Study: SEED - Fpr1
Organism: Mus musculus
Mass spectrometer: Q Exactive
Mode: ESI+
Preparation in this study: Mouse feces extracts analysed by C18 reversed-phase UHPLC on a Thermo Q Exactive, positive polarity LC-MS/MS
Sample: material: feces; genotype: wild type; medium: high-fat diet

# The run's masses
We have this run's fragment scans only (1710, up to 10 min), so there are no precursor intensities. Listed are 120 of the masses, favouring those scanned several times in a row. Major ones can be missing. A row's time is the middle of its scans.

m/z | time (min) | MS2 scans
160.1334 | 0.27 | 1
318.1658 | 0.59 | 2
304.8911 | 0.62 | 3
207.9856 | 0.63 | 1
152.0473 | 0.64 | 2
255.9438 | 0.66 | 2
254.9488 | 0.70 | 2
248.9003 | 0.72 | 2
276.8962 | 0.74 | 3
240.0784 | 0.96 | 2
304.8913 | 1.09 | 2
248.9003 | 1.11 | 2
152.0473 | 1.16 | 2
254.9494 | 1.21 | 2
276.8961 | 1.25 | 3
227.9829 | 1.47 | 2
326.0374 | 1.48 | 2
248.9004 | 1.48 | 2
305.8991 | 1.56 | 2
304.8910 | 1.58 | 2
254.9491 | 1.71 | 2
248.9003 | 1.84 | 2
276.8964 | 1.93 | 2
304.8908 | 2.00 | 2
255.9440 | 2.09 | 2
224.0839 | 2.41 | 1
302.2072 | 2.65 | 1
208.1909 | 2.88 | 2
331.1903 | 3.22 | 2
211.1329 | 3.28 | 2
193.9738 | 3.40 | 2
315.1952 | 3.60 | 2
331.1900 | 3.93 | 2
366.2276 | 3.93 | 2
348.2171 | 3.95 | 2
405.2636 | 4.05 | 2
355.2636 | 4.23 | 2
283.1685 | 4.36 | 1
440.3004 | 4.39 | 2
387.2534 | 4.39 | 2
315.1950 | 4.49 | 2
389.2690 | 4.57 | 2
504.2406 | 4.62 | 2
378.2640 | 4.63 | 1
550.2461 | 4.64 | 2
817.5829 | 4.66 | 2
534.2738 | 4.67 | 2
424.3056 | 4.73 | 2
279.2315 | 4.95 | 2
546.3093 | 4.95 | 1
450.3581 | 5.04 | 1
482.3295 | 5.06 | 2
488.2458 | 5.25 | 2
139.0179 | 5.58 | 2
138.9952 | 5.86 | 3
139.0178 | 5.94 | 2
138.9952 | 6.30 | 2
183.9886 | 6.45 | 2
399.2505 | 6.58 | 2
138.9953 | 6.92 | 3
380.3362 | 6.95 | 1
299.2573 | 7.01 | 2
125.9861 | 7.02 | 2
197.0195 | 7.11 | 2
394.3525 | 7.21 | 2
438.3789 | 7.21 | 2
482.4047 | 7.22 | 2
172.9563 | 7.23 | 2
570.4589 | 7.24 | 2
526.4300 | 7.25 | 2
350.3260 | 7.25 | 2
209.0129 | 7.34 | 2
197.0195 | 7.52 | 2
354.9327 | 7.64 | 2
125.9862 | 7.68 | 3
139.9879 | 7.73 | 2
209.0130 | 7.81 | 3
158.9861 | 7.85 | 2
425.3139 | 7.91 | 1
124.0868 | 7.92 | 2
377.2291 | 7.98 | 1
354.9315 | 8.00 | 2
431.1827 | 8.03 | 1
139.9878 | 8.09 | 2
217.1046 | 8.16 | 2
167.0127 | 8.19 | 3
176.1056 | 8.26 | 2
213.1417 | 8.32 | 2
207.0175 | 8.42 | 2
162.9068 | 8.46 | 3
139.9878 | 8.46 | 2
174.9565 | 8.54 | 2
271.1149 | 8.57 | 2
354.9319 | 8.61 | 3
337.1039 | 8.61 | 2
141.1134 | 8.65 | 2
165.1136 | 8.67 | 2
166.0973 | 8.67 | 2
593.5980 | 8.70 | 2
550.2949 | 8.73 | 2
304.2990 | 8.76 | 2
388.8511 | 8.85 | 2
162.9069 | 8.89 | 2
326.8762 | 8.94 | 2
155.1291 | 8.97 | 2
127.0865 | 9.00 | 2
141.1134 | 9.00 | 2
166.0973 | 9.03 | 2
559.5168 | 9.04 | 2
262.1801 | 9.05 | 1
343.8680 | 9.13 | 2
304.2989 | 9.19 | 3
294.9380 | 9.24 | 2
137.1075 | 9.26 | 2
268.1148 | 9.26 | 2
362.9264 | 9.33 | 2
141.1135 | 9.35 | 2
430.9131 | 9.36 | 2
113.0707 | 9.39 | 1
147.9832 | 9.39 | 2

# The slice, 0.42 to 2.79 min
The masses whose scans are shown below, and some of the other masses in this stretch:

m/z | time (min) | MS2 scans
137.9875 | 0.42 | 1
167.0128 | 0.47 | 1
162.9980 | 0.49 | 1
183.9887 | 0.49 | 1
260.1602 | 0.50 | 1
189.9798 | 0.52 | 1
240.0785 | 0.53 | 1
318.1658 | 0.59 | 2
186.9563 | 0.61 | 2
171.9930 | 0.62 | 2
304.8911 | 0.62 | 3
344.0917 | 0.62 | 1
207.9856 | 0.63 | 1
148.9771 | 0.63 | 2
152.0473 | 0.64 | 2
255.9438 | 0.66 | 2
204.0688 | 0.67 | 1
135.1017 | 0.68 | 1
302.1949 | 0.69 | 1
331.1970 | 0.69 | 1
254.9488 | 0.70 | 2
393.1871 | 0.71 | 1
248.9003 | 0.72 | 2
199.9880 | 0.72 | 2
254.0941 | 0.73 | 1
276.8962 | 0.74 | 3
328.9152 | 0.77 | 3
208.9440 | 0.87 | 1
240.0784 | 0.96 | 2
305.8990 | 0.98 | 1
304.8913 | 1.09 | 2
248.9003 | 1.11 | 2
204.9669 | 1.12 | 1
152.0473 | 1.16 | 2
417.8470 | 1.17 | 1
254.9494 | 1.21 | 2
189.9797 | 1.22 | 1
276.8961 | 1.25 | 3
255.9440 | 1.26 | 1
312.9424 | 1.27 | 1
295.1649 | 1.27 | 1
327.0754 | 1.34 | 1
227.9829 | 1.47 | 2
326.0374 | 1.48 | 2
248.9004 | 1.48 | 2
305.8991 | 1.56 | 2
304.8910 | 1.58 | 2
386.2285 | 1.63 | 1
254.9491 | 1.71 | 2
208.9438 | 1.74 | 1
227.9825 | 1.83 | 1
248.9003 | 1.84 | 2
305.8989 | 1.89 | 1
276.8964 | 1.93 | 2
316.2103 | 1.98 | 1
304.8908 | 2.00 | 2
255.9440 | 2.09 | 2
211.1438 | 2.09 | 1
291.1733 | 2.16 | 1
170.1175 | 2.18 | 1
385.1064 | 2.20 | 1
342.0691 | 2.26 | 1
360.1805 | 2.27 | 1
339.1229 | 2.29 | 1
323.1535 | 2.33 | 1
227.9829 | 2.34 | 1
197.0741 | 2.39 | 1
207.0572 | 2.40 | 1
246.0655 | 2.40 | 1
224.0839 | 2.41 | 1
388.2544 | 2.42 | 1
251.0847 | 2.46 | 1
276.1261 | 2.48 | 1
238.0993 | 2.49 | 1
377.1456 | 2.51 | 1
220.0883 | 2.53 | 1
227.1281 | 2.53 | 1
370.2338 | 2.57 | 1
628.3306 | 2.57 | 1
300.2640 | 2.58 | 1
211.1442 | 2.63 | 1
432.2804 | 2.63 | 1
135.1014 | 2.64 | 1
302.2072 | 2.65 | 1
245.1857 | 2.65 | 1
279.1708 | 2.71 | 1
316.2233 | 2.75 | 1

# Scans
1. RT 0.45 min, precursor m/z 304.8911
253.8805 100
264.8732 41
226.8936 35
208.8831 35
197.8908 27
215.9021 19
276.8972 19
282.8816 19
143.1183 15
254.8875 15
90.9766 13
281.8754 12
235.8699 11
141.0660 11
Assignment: Likely inorganic or metal-containing ion.

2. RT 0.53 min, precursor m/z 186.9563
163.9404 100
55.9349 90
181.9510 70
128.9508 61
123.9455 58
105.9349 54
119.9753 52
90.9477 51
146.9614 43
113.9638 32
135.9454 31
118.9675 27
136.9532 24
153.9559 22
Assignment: Likely inorganic or metal-containing ion.

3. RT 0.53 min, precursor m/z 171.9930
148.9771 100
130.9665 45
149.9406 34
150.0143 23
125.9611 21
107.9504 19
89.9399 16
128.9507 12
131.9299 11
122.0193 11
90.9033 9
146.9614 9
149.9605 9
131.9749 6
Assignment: Likely inorganic or metal-containing ion.

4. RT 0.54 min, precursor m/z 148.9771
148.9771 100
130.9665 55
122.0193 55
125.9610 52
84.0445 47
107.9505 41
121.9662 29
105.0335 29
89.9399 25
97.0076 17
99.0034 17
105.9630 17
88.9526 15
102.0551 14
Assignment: Reads as iron adduct ion (FeC2H7NO3+).

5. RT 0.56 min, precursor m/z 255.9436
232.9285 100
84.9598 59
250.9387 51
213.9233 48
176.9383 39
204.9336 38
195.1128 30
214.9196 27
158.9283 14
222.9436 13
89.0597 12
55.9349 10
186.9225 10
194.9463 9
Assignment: Likely inorganic or metal-containing ion.

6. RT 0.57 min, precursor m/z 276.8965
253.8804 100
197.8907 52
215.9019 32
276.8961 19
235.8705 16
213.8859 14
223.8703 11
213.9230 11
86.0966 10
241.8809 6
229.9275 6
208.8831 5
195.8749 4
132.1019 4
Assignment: Likely inorganic or metal-containing ion.

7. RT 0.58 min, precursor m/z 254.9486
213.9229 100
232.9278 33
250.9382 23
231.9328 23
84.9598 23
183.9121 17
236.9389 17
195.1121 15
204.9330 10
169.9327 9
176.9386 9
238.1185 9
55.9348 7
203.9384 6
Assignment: Likely inorganic or metal-containing ion.

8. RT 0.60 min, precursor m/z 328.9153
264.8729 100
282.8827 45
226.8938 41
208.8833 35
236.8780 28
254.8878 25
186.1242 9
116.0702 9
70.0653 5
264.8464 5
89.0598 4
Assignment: Likely inorganic or metal-containing ion.

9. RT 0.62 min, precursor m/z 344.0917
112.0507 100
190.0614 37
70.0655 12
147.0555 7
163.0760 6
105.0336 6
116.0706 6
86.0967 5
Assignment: Formula candidates: C13H18N3O6S+ 0.35.

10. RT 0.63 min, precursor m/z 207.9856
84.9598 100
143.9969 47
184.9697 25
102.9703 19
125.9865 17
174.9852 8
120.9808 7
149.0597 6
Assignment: Likely inorganic or metal-containing ion.

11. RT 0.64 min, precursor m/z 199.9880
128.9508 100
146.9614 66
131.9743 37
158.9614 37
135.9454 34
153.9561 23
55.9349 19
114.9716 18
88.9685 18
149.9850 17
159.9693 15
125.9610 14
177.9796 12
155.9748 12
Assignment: Likely inorganic or metal-containing ion.

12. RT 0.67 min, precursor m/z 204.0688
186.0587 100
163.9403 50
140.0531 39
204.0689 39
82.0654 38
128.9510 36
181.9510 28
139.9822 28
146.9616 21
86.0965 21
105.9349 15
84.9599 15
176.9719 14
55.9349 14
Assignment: Ion formula probably C8H14NO3S+. The call may need more than this one scan.

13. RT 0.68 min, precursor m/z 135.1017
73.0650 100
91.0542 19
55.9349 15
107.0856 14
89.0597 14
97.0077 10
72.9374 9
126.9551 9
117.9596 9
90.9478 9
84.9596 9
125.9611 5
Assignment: [M+H]+ of C6H14O3; a weak lead is 2-(2-Ethoxyethoxy)ethanol, CCOCCOCCO or something close to it.
Assigned peaks: 73.0650: C4H9O+ loss of C2H6O2; 89.0597: C4H9O2+ loss of C2H6O
Possible structures for C6H14O3 [M+H]+ (probability): 2-(2-Ethoxyethoxy)ethanol, CCOCCOCCO: 46%; not listed: 54%

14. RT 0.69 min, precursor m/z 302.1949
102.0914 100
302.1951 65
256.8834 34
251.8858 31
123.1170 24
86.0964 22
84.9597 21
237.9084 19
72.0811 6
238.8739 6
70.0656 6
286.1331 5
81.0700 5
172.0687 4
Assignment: Ion formula probably C15H28NO5+. This scan alone may not settle the call.
Assigned peaks: 70.0656: C4H8N+; 72.0811: C4H10N+; 81.0700: C6H9+; 86.0964: C5H12N+; 102.0914: C5H12NO+; 123.1170: C9H15+; 302.1951: precursor
Possible structures for C15H27NO5 [M+H]+ (probability): CC1(C)CC(OC(=O)CCC(=O)O)CC(C)(C)N1CCO: 11%; CCON1C(C)(C)CC(OC(=O)CCC(=O)O)CC1(C)C: 3%; not listed: 86%

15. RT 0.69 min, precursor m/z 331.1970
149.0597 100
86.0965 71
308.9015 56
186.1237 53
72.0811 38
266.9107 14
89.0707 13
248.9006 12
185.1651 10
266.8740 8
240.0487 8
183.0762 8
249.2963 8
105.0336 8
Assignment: Ion C14H27N4O5+, likely [M+H]+ of C14H26N4O5; structure open. This scan alone may not settle the call.
Assigned peaks: 72.0811: C4H10N+; 86.0965: C5H12N+; 89.0707: C3H9N2O+; 105.0336: C7H5O+; 149.0597: C9H9O2+; 183.0762: C8H11N2O3+; 185.1651: C10H21N2O+; 186.1237: C8H16N3O2+
Possible structures for C14H26N4O5 [M+H]+ (probability): Asn-Val-Val, CC(C)C(NC(=O)C(NC(=O)C(N)CC(N)=O)C(C)C)C(=O)O: 27%; not listed: 73%

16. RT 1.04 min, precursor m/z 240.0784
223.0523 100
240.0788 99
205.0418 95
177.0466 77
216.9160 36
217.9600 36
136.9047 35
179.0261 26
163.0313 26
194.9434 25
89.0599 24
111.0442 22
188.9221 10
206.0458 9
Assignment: Composition C12H15ClNO2+; not identified further.
Assigned peaks: 111.0442: C6H7O2+; 163.0313: C10H8Cl+ loss of C2H7NO2; 177.0466: C11H10Cl+ loss of CH5NO2; 179.0261: C10H8ClO+ loss of C2H7NO; 205.0418: C12H10ClO+ loss of H2O + NH3; 223.0523: C12H12ClO2+ loss of NH3; 240.0788: precursor

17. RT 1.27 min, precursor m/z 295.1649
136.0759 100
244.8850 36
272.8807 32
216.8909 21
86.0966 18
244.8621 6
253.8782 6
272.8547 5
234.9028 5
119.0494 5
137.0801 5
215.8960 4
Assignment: Ion C15H23N2O4+, likely [M+H]+ of C15H22N2O4; structure open.
Assigned peaks: 86.0966: C5H12N+; 119.0494: C8H7O+; 136.0759: C8H10NO+
Possible structures for C15H22N2O4 [M+H]+ (probability): H-Tyr-Leu-OH, CC(C)CC(NC(=O)C(N)Cc1ccc(O)cc1)C(=O)O: 6%; H-Tyr-Ile-OH, CCC(C)C(NC(=O)C(N)Cc1ccc(O)cc1)C(=O)O: 5%; not listed: 89%

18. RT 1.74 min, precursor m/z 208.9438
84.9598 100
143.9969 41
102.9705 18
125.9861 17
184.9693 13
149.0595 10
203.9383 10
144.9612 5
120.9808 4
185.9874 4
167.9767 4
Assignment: Likely inorganic or metal-containing ion.

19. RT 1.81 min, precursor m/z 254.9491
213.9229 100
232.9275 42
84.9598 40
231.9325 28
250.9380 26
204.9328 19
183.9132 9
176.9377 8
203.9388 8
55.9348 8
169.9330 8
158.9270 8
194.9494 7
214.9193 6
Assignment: Likely inorganic or metal-containing ion.

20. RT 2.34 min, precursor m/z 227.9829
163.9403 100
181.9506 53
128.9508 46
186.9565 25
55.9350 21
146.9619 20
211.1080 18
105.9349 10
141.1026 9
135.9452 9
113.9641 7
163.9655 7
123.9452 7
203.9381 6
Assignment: Likely inorganic or metal-containing ion.

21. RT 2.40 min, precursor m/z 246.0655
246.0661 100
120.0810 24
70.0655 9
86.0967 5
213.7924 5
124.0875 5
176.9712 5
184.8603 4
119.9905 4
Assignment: Likely Norketamine, NC1(c2ccccc2Cl)CCCCC1=O (C12H14ClNO, [M+Na]+). Another ion of the same compound would help confirm this.
Assigned peaks: 70.0655: C4H8N+; 86.0967: C5H12N+; 120.0810: C8H10N+; 246.0661: precursor

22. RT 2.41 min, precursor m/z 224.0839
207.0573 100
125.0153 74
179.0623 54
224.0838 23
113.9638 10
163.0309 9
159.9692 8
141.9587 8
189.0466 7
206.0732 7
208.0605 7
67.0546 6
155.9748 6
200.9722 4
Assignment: Elutes with scan 21, and the two masses fit one molecule, C12H14ClNO, as [M+Na]+ there and [M+H]+ here. The ion is then C12H15ClNO+.
Assigned peaks: 67.0546: C5H7+; 125.0153: C7H6Cl+ loss of C5H9NO; 163.0309: C10H8Cl+ loss of C2H7NO; 179.0623: C11H12Cl+ loss of CH3NO; 189.0466: C12H10Cl+ loss of H2O + NH3; 206.0732: C12H13ClN+ loss of H2O; 207.0573: C12H12ClO+ loss of NH3; 224.0838: precursor

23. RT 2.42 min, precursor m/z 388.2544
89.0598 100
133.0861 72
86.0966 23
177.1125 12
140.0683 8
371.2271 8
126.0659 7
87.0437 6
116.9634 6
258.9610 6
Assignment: Composition C16H38NO9+; not identified further.
Assigned peaks: 87.0437: C4H7O2+; 89.0598: C4H9O2+; 133.0861: C6H13O3+; 177.1125: C8H17O4+; 371.2271: C16H35O9+ loss of NH3

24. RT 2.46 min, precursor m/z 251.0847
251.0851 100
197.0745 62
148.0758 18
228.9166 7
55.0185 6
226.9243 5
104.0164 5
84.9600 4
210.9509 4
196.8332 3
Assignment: Composition C12H15N2O2S+; not identified further.
Assigned peaks: 55.0185: C3H3O+; 104.0164: C3H6NOS+; 148.0758: C9H10NO+; 197.0745: C9H13N2OS+ loss of C3H2O; 251.0851: precursor

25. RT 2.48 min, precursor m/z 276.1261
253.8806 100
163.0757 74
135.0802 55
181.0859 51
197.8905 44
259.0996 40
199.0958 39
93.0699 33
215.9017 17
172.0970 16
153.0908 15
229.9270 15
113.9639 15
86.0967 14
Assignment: Ion C12H22NO4S+, likely [M+NH4]+ of C12H18O4S; structure open. This scan alone may not settle the call.
Assigned peaks: 93.0699: C7H9+; 135.0802: C9H11O+; 153.0908: C9H13O2+; 163.0757: C10H11O2+; 172.0970: C8H14NO3+; 181.0859: C10H13O3+; 199.0958: C10H15O4+ loss of C2H7NS; 259.0996: C12H19O4S+ loss of NH3

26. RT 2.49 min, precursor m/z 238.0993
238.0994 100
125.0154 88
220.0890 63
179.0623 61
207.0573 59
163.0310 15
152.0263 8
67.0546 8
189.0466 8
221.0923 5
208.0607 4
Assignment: Neutral formula C13H16ClNO ([M+H]+); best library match Ketamine, SMILES CNC1(c2ccccc2Cl)CCCCC1=O.
Assigned peaks: 67.0546: C5H7+; 125.0154: C7H6Cl+ chlorobenzyl; 152.0263: C8H7ClN+ loss of C5H10O; 163.0310: C10H8Cl+ loss of C3H9NO; 179.0623: C11H12Cl+ loss of C2H5NO; 189.0466: C12H10Cl+; 207.0573: C12H12ClO+ loss of CH5N; 220.0890: C13H15ClN+ loss of H2O; 238.0994: precursor

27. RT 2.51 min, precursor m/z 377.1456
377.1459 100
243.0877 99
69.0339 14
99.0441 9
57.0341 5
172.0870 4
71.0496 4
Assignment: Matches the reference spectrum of Riboflavin. Formula C17H20N4O6, ion [M+H]+, structure Cc1cc2nc3c(O)nc(=O)nc-3n(CC(O)C(O)C(O)CO)c2cc1C.
Assigned peaks: 57.0341: C3H5O+; 69.0339: C4H5O+; 71.0496: C4H7O+; 99.0441: C5H7O2+; 172.0870: C10H10N3+; 243.0877: C12H11N4O2+ (*n1c2nc(=O)nc(O)c-2nc2cc(C)c(C)cc21); 377.1459: precursor

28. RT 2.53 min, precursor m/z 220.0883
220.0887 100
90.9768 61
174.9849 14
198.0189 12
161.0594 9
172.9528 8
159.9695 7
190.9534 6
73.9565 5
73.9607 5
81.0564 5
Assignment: Ion formula probably C13H15ClN+. Another ion of the same compound would help confirm this.

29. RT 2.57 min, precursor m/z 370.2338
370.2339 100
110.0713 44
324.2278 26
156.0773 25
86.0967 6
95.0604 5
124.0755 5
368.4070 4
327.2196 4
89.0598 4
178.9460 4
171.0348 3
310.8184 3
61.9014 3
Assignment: Ion formula probably C18H32N3O5+. Class: Carboxylic acids and derivatives.
Assigned peaks: 86.0967: C5H12N+; 95.0604: C5H7N2+; 110.0713: C5H8N3+; 124.0755: C7H10NO+; 156.0773: C6H10N3O2+; 324.2278: C17H30N3O3+ loss of CH2O2; 370.2339: precursor

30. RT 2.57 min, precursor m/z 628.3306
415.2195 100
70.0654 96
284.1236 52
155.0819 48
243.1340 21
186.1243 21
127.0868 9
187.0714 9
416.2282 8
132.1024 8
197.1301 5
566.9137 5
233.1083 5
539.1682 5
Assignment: Ion C27H46N7O10+, likely [M+H]+ of C27H45N7O10; structure open.
Assigned peaks: 70.0654: C4H8N+; 127.0868: C6H11N2O+; 132.1024: C6H14NO2+; 155.0819: C7H11N2O2+; 186.1243: C8H16N3O2+; 187.0714: C7H11N2O4+; 233.1083: C16H13N2+; 243.1340: C11H19N2O4+; 284.1236: C12H18N3O5+; 415.2195: C18H31N4O7+

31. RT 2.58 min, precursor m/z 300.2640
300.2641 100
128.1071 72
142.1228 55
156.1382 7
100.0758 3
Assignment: Composition C16H34N3O2+; not identified further.
Assigned peaks: 100.0758: C5H10NO+; 128.1071: C7H14NO+; 142.1228: C8H16NO+; 156.1382: C9H18NO+; 300.2641: precursor

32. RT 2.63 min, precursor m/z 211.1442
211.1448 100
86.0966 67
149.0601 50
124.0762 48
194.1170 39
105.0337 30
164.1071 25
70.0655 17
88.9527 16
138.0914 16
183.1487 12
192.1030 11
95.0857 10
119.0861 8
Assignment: Composition C11H19N2O2+; not identified further.
Assigned peaks: 70.0655: C4H8N+; 86.0966: C5H12N+; 95.0857: C7H11+; 105.0337: C7H5O+; 119.0861: C9H11+ loss of C2H8N2O2; 124.0762: C7H10NO+ loss of C4H9NO; 138.0914: C8H12NO+ loss of C3H7NO; 164.1071: C10H14NO+ loss of CH5NO; 183.1487: C10H19N2O+ loss of CO; 194.1170: C11H16NO2+ loss of NH3; 211.1448: precursor

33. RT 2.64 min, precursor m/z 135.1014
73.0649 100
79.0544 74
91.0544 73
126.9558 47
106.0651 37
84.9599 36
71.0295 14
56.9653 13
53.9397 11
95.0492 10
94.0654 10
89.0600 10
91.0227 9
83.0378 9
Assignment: Ion C6H15O3+, likely [M+H]+ of C6H14O3; structure open.

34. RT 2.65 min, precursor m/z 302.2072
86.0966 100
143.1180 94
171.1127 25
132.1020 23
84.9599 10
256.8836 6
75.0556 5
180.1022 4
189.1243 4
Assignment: Ion C14H28N3O4+, likely [M+H]+ of C14H27N3O4; structure open.
Assigned peaks: 75.0556: C2H7N2O+; 86.0966: C5H12N+; 132.1020: C6H14NO2+; 143.1180: C7H15N2O+; 171.1127: C8H15N2O2+; 189.1243: C8H17N2O3+
Possible structures for C14H27N3O4 [M+H]+ (probability): Gly-Ile-Ile, CCC(C)C(NC(=O)C(NC(=O)CN)C(C)CC)C(=O)O: 17%; Gly-Leu-Ile, CCC(C)C(NC(=O)C(CC(C)C)NC(=O)CN)C(=O)O: 5%; Gly-Ile-Leu, CCC(C)C(NC(=O)CN)C(=O)NC(CC(C)C)C(=O)O: 4%; not listed: 74%

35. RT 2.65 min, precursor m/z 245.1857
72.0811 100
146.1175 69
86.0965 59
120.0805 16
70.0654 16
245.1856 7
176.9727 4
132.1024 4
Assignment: Ion C12H25N2O3+, likely [M+H]+ of C12H24N2O3; structure open.
Assigned peaks: 70.0654: C4H8N+; 72.0811: C4H10N+; 86.0965: C5H12N+; 120.0805: C8H10N+; 132.1024: C6H14NO2+; 146.1175: C7H16NO2+ loss of C5H9NO; 245.1856: precursor

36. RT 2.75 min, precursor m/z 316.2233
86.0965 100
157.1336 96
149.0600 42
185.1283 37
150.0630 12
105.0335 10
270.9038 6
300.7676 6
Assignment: Ion C15H30N3O4+, likely [M+H]+ of C15H29N3O4; structure open.
Assigned peaks: 86.0965: C5H12N+; 105.0335: C7H5O+; 149.0600: C9H9O2+; 157.1336: C8H17N2O+; 185.1283: C9H17N2O2+

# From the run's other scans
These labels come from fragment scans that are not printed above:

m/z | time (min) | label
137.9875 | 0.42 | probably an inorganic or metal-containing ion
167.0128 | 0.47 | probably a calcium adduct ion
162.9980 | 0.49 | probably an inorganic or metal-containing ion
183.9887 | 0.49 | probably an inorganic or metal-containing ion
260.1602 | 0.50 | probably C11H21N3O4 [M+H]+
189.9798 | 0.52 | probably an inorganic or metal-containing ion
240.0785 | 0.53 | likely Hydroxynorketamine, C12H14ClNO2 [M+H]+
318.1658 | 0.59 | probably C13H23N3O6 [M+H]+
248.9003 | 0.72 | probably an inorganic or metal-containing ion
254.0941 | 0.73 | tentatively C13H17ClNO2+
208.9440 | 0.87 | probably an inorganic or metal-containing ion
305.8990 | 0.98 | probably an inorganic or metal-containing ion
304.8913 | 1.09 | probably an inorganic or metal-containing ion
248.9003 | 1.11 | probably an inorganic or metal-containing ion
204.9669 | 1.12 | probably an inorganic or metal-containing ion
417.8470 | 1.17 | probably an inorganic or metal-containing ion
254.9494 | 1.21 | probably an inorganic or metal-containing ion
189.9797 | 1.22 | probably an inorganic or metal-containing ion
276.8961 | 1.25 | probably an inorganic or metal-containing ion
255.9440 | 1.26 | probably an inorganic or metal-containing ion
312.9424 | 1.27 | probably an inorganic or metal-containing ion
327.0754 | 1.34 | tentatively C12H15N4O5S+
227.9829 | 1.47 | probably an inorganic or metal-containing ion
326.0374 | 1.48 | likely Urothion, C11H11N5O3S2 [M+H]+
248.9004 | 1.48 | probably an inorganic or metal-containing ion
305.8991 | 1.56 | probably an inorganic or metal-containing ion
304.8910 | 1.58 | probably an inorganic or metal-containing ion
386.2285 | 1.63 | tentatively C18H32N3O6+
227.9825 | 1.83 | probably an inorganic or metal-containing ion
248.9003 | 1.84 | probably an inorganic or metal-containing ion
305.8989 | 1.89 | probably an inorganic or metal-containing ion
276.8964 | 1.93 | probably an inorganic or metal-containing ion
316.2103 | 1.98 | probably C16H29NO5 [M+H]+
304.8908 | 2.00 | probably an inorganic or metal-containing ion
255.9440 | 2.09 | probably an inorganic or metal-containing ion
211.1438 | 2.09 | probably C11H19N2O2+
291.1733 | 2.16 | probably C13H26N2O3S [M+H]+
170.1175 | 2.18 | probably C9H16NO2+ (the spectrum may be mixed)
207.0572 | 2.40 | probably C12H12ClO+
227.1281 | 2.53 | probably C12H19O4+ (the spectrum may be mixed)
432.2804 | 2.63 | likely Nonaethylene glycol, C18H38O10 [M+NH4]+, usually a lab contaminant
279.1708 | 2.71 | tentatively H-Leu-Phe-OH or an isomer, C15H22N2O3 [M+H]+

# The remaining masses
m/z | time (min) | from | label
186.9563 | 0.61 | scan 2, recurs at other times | probably an inorganic or metal-containing ion (perhaps background, or a peak's tail)
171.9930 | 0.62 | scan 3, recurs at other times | probably an inorganic or metal-containing ion (perhaps background, or a peak's tail)
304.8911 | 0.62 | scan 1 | probably an inorganic or metal-containing ion
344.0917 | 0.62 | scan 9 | unknown
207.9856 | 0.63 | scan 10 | probably an inorganic or metal-containing ion
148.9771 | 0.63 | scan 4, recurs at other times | probably an iron adduct ion (perhaps background, or a peak's tail)
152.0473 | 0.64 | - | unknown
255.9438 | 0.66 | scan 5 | probably an inorganic or metal-containing ion
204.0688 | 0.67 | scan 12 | tentatively C8H14NO3S+
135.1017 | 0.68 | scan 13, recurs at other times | tentatively 2-(2-Ethoxyethoxy)ethanol or an isomer, C6H14O3 [M+H]+, usually a lab contaminant (perhaps background, or a peak's tail)
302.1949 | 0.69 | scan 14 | tentatively C15H28NO5+
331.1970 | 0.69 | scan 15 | probably C14H26N4O5 [M+H]+
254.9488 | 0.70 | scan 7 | probably an inorganic or metal-containing ion
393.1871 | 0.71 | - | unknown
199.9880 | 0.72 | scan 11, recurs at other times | probably an inorganic or metal-containing ion (perhaps background, or a peak's tail)
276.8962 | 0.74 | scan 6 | probably an inorganic or metal-containing ion
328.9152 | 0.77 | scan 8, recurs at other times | probably an inorganic or metal-containing ion (perhaps background, or a peak's tail)
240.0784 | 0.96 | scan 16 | C12H15ClNO2+
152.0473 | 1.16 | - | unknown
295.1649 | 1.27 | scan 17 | probably C15H22N2O4 [M+H]+
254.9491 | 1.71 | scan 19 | probably an inorganic or metal-containing ion
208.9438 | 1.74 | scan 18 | probably an inorganic or metal-containing ion
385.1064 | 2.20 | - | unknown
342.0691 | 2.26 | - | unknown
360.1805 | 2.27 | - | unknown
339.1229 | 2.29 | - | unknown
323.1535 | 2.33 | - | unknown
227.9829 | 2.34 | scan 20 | probably an inorganic or metal-containing ion
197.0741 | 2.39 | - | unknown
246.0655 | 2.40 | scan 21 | likely Norketamine, C12H14ClNO [M+Na]+
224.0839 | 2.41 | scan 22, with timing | probably [M+H]+ of the molecule that gives 246.0655 (likely Norketamine)
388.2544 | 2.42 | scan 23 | C16H38NO9+
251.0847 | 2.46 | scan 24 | C12H15N2O2S+
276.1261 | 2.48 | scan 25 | probably C12H18O4S [M+NH4]+
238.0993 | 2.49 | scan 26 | putatively Ketamine, C13H16ClNO [M+H]+
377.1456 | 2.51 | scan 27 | putatively Riboflavin, C17H20N4O6 [M+H]+
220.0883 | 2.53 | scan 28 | tentatively C13H15ClN+
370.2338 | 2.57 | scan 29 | tentatively C18H32N3O5+
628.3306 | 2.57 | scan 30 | probably C27H45N7O10 [M+H]+
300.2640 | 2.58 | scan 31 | C16H34N3O2+
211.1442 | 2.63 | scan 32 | C11H19N2O2+
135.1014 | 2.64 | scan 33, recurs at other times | probably C6H14O3 [M+H]+ (perhaps background, or a peak's tail)
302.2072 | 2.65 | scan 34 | probably C14H27N3O4 [M+H]+
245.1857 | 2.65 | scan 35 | probably C12H24N2O3 [M+H]+
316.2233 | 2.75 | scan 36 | probably C15H29N3O4 [M+H]+

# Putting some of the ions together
- At 2.40 min, 2 masses probably come from one molecule, likely Norketamine (C12H14ClNO): 246.0655 [M+Na]+ and 224.0839 [M+H]+.